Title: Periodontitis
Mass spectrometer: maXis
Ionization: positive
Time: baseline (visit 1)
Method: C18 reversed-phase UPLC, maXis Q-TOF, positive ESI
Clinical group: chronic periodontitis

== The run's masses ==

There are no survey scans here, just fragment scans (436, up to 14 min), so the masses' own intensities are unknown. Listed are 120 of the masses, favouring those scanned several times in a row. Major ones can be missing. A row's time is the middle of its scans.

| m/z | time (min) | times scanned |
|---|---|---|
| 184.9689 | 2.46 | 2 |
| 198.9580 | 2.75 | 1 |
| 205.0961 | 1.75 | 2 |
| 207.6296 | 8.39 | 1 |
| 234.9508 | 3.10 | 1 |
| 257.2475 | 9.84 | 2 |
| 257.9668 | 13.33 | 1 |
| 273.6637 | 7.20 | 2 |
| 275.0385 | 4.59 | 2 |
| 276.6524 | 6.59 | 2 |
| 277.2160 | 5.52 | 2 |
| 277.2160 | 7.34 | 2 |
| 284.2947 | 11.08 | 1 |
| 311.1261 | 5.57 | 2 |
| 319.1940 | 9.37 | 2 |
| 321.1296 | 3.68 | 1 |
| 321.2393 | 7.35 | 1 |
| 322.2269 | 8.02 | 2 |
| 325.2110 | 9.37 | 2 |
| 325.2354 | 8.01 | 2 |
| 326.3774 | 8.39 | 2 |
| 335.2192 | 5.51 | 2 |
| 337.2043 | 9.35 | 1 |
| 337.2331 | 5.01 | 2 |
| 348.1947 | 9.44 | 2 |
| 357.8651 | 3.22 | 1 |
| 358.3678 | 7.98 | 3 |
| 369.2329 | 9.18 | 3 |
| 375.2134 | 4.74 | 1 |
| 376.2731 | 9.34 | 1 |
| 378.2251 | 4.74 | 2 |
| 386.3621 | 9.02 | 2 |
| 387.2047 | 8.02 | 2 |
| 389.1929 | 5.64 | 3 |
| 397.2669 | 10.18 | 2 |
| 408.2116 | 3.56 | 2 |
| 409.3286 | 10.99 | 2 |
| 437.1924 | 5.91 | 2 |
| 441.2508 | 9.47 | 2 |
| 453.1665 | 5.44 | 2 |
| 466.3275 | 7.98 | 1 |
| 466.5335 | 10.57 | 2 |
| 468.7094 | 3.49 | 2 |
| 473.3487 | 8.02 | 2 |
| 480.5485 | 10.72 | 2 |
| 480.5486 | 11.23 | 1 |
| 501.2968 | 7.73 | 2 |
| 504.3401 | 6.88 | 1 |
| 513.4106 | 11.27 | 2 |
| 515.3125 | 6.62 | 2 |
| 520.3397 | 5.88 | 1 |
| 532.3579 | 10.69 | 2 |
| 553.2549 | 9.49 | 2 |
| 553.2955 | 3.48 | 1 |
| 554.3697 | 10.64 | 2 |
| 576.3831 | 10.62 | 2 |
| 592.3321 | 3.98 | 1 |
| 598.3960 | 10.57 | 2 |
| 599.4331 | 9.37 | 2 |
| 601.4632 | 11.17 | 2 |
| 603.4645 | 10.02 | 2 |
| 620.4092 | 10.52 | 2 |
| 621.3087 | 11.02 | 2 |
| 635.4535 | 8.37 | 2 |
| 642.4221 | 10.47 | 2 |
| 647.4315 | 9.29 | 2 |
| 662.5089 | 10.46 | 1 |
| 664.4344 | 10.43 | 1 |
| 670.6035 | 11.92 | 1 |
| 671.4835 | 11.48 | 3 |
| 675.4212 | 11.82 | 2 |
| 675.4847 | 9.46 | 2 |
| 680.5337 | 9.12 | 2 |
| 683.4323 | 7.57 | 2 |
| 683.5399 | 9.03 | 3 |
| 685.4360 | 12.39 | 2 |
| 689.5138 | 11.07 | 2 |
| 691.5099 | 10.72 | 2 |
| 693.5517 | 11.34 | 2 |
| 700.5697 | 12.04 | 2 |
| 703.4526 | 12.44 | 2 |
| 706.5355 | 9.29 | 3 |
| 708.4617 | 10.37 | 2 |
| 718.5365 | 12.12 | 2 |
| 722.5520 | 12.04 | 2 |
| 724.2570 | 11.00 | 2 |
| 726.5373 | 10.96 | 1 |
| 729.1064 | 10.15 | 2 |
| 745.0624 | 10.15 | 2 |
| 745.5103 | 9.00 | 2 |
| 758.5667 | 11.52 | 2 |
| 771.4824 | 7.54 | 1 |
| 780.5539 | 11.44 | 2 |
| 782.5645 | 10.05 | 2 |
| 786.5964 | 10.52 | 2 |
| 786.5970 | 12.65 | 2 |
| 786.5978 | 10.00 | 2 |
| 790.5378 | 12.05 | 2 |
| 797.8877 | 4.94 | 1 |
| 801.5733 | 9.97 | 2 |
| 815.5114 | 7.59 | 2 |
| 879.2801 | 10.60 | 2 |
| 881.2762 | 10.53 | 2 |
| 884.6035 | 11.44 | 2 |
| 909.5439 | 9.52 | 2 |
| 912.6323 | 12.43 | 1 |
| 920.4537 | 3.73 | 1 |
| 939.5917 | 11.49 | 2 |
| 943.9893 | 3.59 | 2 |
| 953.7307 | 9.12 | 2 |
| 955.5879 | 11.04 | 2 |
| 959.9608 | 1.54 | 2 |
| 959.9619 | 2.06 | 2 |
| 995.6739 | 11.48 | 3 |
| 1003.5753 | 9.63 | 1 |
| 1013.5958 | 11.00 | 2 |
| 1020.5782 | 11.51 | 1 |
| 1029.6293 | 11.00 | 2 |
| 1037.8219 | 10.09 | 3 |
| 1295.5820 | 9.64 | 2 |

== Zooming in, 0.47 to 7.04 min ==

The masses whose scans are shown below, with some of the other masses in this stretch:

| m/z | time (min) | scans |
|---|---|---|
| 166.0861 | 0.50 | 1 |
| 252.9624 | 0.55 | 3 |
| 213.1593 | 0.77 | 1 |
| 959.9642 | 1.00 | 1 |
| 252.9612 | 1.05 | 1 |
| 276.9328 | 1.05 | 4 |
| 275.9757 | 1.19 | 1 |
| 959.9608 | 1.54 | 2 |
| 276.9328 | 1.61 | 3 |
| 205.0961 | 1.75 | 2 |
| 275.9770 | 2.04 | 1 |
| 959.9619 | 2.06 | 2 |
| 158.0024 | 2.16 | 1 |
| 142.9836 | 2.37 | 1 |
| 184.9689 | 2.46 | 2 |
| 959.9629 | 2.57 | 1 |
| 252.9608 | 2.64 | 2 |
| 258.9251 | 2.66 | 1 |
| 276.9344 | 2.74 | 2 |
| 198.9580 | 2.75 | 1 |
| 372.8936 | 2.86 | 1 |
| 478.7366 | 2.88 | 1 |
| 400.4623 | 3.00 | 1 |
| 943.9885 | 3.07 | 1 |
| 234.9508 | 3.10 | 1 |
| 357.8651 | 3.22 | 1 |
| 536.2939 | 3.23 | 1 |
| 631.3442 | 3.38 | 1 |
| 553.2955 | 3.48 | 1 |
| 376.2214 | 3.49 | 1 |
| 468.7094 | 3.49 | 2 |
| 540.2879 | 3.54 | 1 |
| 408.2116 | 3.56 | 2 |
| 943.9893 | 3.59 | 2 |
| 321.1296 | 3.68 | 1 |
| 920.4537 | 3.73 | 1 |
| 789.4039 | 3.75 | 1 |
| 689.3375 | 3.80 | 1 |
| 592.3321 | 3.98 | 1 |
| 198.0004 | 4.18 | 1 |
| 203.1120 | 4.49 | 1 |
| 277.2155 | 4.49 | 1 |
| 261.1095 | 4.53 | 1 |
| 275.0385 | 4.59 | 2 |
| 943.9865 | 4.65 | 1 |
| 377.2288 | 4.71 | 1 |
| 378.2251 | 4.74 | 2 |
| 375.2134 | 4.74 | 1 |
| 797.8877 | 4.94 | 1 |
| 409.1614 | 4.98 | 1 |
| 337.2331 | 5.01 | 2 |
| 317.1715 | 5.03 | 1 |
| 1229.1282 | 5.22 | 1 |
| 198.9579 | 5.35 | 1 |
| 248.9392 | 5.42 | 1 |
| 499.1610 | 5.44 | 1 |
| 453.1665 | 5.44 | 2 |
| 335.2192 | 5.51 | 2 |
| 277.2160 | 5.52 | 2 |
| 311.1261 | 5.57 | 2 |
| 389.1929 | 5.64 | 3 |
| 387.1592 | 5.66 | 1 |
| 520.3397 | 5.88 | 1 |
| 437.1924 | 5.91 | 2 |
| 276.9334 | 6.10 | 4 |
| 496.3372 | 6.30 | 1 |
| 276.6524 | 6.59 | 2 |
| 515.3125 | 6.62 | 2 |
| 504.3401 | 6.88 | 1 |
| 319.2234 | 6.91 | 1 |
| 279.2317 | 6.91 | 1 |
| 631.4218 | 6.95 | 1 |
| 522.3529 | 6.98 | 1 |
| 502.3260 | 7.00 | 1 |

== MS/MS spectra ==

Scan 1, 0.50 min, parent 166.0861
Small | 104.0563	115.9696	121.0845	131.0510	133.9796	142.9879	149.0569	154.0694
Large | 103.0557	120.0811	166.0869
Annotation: Phenylalanine, NC(Cc1ccccc1)C(=O)O; C9H11NO2, [M+H]+. No standard was run. Confidence 0.91. Likely class: Carboxylic acids and derivatives.
Peak formulas, by exact mass: 103.0557 C8H7+ (loss of CH5NO2); 120.0811 C8H10N+ phenylalanine immonium; 131.0510 C9H7O+ (loss of H2O + NH3); 166.0869 C9H12NO2+ (precursor)
Ranked candidates for C9H11NO2 [M+H]+: 91% Phenylalanine, NC(Cc1ccccc1)C(=O)O; 9% other

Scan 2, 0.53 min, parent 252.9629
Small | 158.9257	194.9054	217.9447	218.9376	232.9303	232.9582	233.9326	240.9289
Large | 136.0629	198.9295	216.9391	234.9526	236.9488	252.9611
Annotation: Precursor loses H2O to 234.9526, 3 H2O to 198.9295. No confident formula. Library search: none.

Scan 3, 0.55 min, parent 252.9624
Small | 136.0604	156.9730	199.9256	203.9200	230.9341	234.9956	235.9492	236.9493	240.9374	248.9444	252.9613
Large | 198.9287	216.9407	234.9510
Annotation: Likely inorganic or metal-containing ion. This scan alone may not settle the call. Confidence 0.55.

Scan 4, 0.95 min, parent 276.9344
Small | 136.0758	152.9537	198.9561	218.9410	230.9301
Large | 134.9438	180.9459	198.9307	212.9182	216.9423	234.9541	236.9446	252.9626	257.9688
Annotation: Likely inorganic or metal-containing ion. Confidence 0.80.

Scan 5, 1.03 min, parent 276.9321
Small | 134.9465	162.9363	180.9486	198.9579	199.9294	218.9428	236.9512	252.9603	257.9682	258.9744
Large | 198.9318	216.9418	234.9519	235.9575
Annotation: Likely inorganic or metal-containing ion. Confidence 0.80.

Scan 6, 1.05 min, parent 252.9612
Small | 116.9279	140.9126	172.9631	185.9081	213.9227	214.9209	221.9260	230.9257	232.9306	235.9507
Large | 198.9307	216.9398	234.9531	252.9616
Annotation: Likely inorganic or metal-containing ion. This scan alone may not settle the call. Confidence 0.74.

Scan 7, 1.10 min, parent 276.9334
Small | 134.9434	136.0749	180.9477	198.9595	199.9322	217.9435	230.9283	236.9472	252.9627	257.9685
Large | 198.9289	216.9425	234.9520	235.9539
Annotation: Likely inorganic or metal-containing ion. Confidence 0.80.

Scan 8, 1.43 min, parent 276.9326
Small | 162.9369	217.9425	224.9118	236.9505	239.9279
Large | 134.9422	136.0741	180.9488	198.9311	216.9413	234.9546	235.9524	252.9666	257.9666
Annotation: Likely inorganic or metal-containing ion. Confidence 0.80.

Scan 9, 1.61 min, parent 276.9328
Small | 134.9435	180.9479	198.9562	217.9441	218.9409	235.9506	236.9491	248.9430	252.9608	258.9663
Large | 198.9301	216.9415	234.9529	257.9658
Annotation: Likely inorganic or metal-containing ion. Confidence 0.80.

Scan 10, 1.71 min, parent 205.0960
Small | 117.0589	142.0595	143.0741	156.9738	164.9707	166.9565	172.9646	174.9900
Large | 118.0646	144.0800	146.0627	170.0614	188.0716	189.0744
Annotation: Composition C11H13N2O2+; not identified further. Confidence 0.99. Likely class: Indoles and derivatives.
Peak formulas, by exact mass: 118.0646 C8H8N+ (loss of C3H5NO2); 144.0800 C10H10N+ (loss of CH3NO2); 170.0614 C11H8NO+ (loss of H2O + NH3); 188.0716 C11H10NO2+ (loss of NH3)
Ranked candidates for C11H12N2O2 [M+H]+: 26% Tryptophan, NC(Cc1c[nH]c2ccccc12)C(=O)O; 3% 2-amino-3-indolizin-1-ylpropanoic acid, NC(Cc1ccn2ccccc12)C(=O)O; 71% other

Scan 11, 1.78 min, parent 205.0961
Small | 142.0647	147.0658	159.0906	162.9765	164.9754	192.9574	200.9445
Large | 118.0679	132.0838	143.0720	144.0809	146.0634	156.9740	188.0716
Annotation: Composition C11H13N2O2+; not identified further. Some main peaks are unassigned, so the spectrum may be mixed.

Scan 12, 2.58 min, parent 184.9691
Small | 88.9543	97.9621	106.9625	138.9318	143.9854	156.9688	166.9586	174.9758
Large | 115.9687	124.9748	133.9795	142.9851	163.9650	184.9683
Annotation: Likely inorganic or metal-containing ion. Confidence 0.80.

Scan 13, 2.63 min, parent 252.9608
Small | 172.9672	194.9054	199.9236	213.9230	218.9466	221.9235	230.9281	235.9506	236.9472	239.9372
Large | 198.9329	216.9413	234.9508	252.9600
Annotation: Likely inorganic or metal-containing ion. Confidence 0.80.

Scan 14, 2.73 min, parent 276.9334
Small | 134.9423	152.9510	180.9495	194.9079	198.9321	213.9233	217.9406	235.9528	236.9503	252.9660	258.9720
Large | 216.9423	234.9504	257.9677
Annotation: Likely inorganic or metal-containing ion. Confidence 0.80.

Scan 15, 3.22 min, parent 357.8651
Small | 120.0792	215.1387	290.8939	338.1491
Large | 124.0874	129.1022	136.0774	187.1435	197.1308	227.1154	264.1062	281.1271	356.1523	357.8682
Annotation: No confident formula. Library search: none.

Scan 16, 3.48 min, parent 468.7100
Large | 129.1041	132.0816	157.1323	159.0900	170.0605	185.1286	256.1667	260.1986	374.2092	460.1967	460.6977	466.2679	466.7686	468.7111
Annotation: No confident formula. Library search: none.

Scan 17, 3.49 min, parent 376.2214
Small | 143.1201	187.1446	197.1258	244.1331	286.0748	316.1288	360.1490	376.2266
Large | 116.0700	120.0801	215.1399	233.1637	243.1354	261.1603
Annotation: No confident formula. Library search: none.

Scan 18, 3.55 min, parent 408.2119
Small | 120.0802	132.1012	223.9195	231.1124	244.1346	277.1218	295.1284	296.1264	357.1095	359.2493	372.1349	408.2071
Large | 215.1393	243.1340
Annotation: Ranked ion formulas (unconfirmed): C20H30N3O6+ 0.11. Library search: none.

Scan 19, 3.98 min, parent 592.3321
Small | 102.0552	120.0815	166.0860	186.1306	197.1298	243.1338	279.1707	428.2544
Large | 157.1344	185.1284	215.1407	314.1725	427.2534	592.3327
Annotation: No confident formula. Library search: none.

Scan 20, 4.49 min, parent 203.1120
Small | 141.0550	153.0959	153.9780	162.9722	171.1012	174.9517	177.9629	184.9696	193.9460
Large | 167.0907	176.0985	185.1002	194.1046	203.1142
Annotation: Precursor loses H2O to 185.1002, 2 H2O to 167.0907. No confident formula. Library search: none.

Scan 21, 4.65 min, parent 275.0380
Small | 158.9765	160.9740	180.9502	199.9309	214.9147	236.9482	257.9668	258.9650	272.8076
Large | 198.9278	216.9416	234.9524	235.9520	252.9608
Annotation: Likely inorganic or metal-containing ion. Confidence 0.80.

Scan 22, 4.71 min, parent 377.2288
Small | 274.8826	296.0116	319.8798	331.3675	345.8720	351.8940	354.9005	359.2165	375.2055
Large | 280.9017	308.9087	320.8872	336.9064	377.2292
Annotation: Precursor loses H2O to 359.2165. No confident formula. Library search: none.

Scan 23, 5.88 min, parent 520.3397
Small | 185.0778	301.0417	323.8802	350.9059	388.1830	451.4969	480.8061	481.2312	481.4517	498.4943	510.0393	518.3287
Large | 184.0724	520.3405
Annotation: Tentatively the lipid LPC 18:2 (C26H50NO7P, [M+H]+). Confidence 0.63.
Peak formulas, by exact mass: 184.0724 C5H15NO4P+; 520.3405 C26H51NO7P+ (precursor)

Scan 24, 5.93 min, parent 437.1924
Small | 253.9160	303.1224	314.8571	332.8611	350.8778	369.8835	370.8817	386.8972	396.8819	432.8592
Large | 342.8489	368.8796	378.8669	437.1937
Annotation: Best ion formula, uncertain: C24H30NaO6+. This ion alone may not settle the call. Some main peaks are unassigned, so the spectrum may be mixed.

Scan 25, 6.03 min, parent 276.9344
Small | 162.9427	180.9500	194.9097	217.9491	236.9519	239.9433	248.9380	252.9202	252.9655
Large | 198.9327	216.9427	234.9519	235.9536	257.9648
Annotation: Likely inorganic or metal-containing ion. Confidence 0.80.

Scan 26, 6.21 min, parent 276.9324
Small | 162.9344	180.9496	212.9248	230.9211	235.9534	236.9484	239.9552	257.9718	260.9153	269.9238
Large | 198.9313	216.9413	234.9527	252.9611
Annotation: Likely inorganic or metal-containing ion. Confidence 0.80.

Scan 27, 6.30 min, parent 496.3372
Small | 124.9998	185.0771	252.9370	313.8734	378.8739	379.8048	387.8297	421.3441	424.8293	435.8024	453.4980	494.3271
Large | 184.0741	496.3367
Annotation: Composition C24H51NO7P+; not identified further. Confidence 0.94.
Peak formulas, by exact mass: 124.9998 C2H6O4P+; 421.3441 C23H50O4P+ (loss of CHNO3); 496.3367 C24H51NO7P+ (precursor)

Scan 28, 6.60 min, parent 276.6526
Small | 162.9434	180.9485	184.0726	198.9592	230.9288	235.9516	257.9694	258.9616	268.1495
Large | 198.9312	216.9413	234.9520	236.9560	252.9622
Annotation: Likely inorganic or metal-containing ion. Confidence 0.80.

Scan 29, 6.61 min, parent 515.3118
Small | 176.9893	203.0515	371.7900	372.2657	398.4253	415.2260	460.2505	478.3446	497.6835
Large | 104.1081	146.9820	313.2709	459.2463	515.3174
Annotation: Precursor loses C4H8 to 459.2463. No confident formula. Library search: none.

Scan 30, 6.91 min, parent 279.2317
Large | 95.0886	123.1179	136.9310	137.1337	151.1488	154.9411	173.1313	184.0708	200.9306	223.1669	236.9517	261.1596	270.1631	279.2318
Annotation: No confident formula. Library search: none.

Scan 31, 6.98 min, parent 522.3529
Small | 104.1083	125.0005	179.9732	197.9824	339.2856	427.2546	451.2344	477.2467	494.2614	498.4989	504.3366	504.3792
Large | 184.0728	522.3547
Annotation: LPC 18:1, C26H52NO7P, [M+H]+; lysophosphatidylcholine by its class-specific fragments.
Peak formulas, by exact mass: 104.1083 C5H14NO+; 125.0005 C2H6O4P+; 184.0728 C5H15NO4P+; 197.9824 C3H5NO7P+; 522.3547 C26H53NO7P+ (precursor)

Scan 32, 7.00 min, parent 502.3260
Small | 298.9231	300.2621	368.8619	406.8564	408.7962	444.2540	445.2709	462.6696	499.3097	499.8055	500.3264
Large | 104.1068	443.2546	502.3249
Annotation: Likely formula C24H50NO6P ([M+Na]+, ion C24H50NNaO6P+).

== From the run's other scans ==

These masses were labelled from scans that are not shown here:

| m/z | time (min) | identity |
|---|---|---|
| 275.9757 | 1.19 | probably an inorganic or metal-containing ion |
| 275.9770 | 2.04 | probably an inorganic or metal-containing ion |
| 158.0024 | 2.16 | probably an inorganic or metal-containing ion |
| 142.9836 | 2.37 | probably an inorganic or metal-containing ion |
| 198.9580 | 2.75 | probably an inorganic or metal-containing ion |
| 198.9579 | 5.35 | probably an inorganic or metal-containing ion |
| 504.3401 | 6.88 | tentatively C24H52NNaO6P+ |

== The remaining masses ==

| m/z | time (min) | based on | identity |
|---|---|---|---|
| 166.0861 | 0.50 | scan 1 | Phenylalanine, C9H11NO2 [M+H]+ |
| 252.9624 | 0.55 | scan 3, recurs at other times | probably an inorganic or metal-containing ion (perhaps background, or a peak's tail) |
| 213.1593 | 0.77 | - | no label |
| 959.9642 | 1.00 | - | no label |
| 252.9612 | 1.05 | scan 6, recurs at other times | probably an inorganic or metal-containing ion (perhaps background, or a peak's tail) |
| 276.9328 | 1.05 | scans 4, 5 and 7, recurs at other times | probably an inorganic or metal-containing ion (perhaps background, or a peak's tail) |
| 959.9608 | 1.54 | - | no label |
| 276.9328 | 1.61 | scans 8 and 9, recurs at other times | probably an inorganic or metal-containing ion (perhaps background, or a peak's tail) |
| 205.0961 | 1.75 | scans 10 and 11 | C11H13N2O2+ |
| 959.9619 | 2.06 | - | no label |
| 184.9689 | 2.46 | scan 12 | probably an inorganic or metal-containing ion |
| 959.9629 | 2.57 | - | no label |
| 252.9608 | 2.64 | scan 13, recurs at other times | probably an inorganic or metal-containing ion (perhaps background, or a peak's tail) |
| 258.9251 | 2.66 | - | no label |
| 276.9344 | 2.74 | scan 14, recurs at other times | probably an inorganic or metal-containing ion (perhaps background, or a peak's tail) |
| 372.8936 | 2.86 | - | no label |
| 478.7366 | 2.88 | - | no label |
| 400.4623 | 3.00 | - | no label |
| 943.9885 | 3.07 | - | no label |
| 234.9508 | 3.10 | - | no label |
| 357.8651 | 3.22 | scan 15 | no label |
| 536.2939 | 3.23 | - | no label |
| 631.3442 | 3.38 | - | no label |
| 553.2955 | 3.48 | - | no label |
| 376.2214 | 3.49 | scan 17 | no label |
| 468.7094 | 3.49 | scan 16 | no label |
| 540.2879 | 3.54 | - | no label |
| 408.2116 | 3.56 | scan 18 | no label |
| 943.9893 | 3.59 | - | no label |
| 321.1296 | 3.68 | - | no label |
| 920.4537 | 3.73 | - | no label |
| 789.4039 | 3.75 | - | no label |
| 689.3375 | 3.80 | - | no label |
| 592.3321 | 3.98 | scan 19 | no label |
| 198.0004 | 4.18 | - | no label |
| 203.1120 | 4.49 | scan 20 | no label |
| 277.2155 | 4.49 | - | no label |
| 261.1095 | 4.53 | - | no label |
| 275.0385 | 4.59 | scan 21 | probably an inorganic or metal-containing ion |
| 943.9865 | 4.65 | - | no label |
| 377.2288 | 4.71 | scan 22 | no label |
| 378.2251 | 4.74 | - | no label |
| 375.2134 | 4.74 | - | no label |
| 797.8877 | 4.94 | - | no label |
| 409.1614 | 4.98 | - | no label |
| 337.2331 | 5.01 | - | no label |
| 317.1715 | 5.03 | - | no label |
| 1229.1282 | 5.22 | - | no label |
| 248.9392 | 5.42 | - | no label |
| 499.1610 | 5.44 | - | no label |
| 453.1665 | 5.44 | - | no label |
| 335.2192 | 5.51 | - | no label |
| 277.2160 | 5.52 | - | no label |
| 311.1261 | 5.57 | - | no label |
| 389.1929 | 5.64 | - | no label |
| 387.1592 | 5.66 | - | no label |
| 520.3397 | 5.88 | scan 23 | tentatively LPC 18:2, C26H50NO7P [M+H]+ |
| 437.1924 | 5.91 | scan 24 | tentatively C24H30NaO6+ (the spectrum may be mixed) |
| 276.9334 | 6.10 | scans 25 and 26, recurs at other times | probably an inorganic or metal-containing ion (perhaps background, or a peak's tail) |
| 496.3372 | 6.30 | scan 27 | C24H51NO7P+ |
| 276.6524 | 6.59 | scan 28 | probably an inorganic or metal-containing ion |
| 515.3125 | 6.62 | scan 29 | no label |
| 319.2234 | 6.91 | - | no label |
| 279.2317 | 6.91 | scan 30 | no label |
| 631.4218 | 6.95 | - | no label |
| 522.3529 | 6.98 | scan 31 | LPC 18:1, C26H52NO7P [M+H]+ |
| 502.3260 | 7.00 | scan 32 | probably C24H50NO6P [M+Na]+ |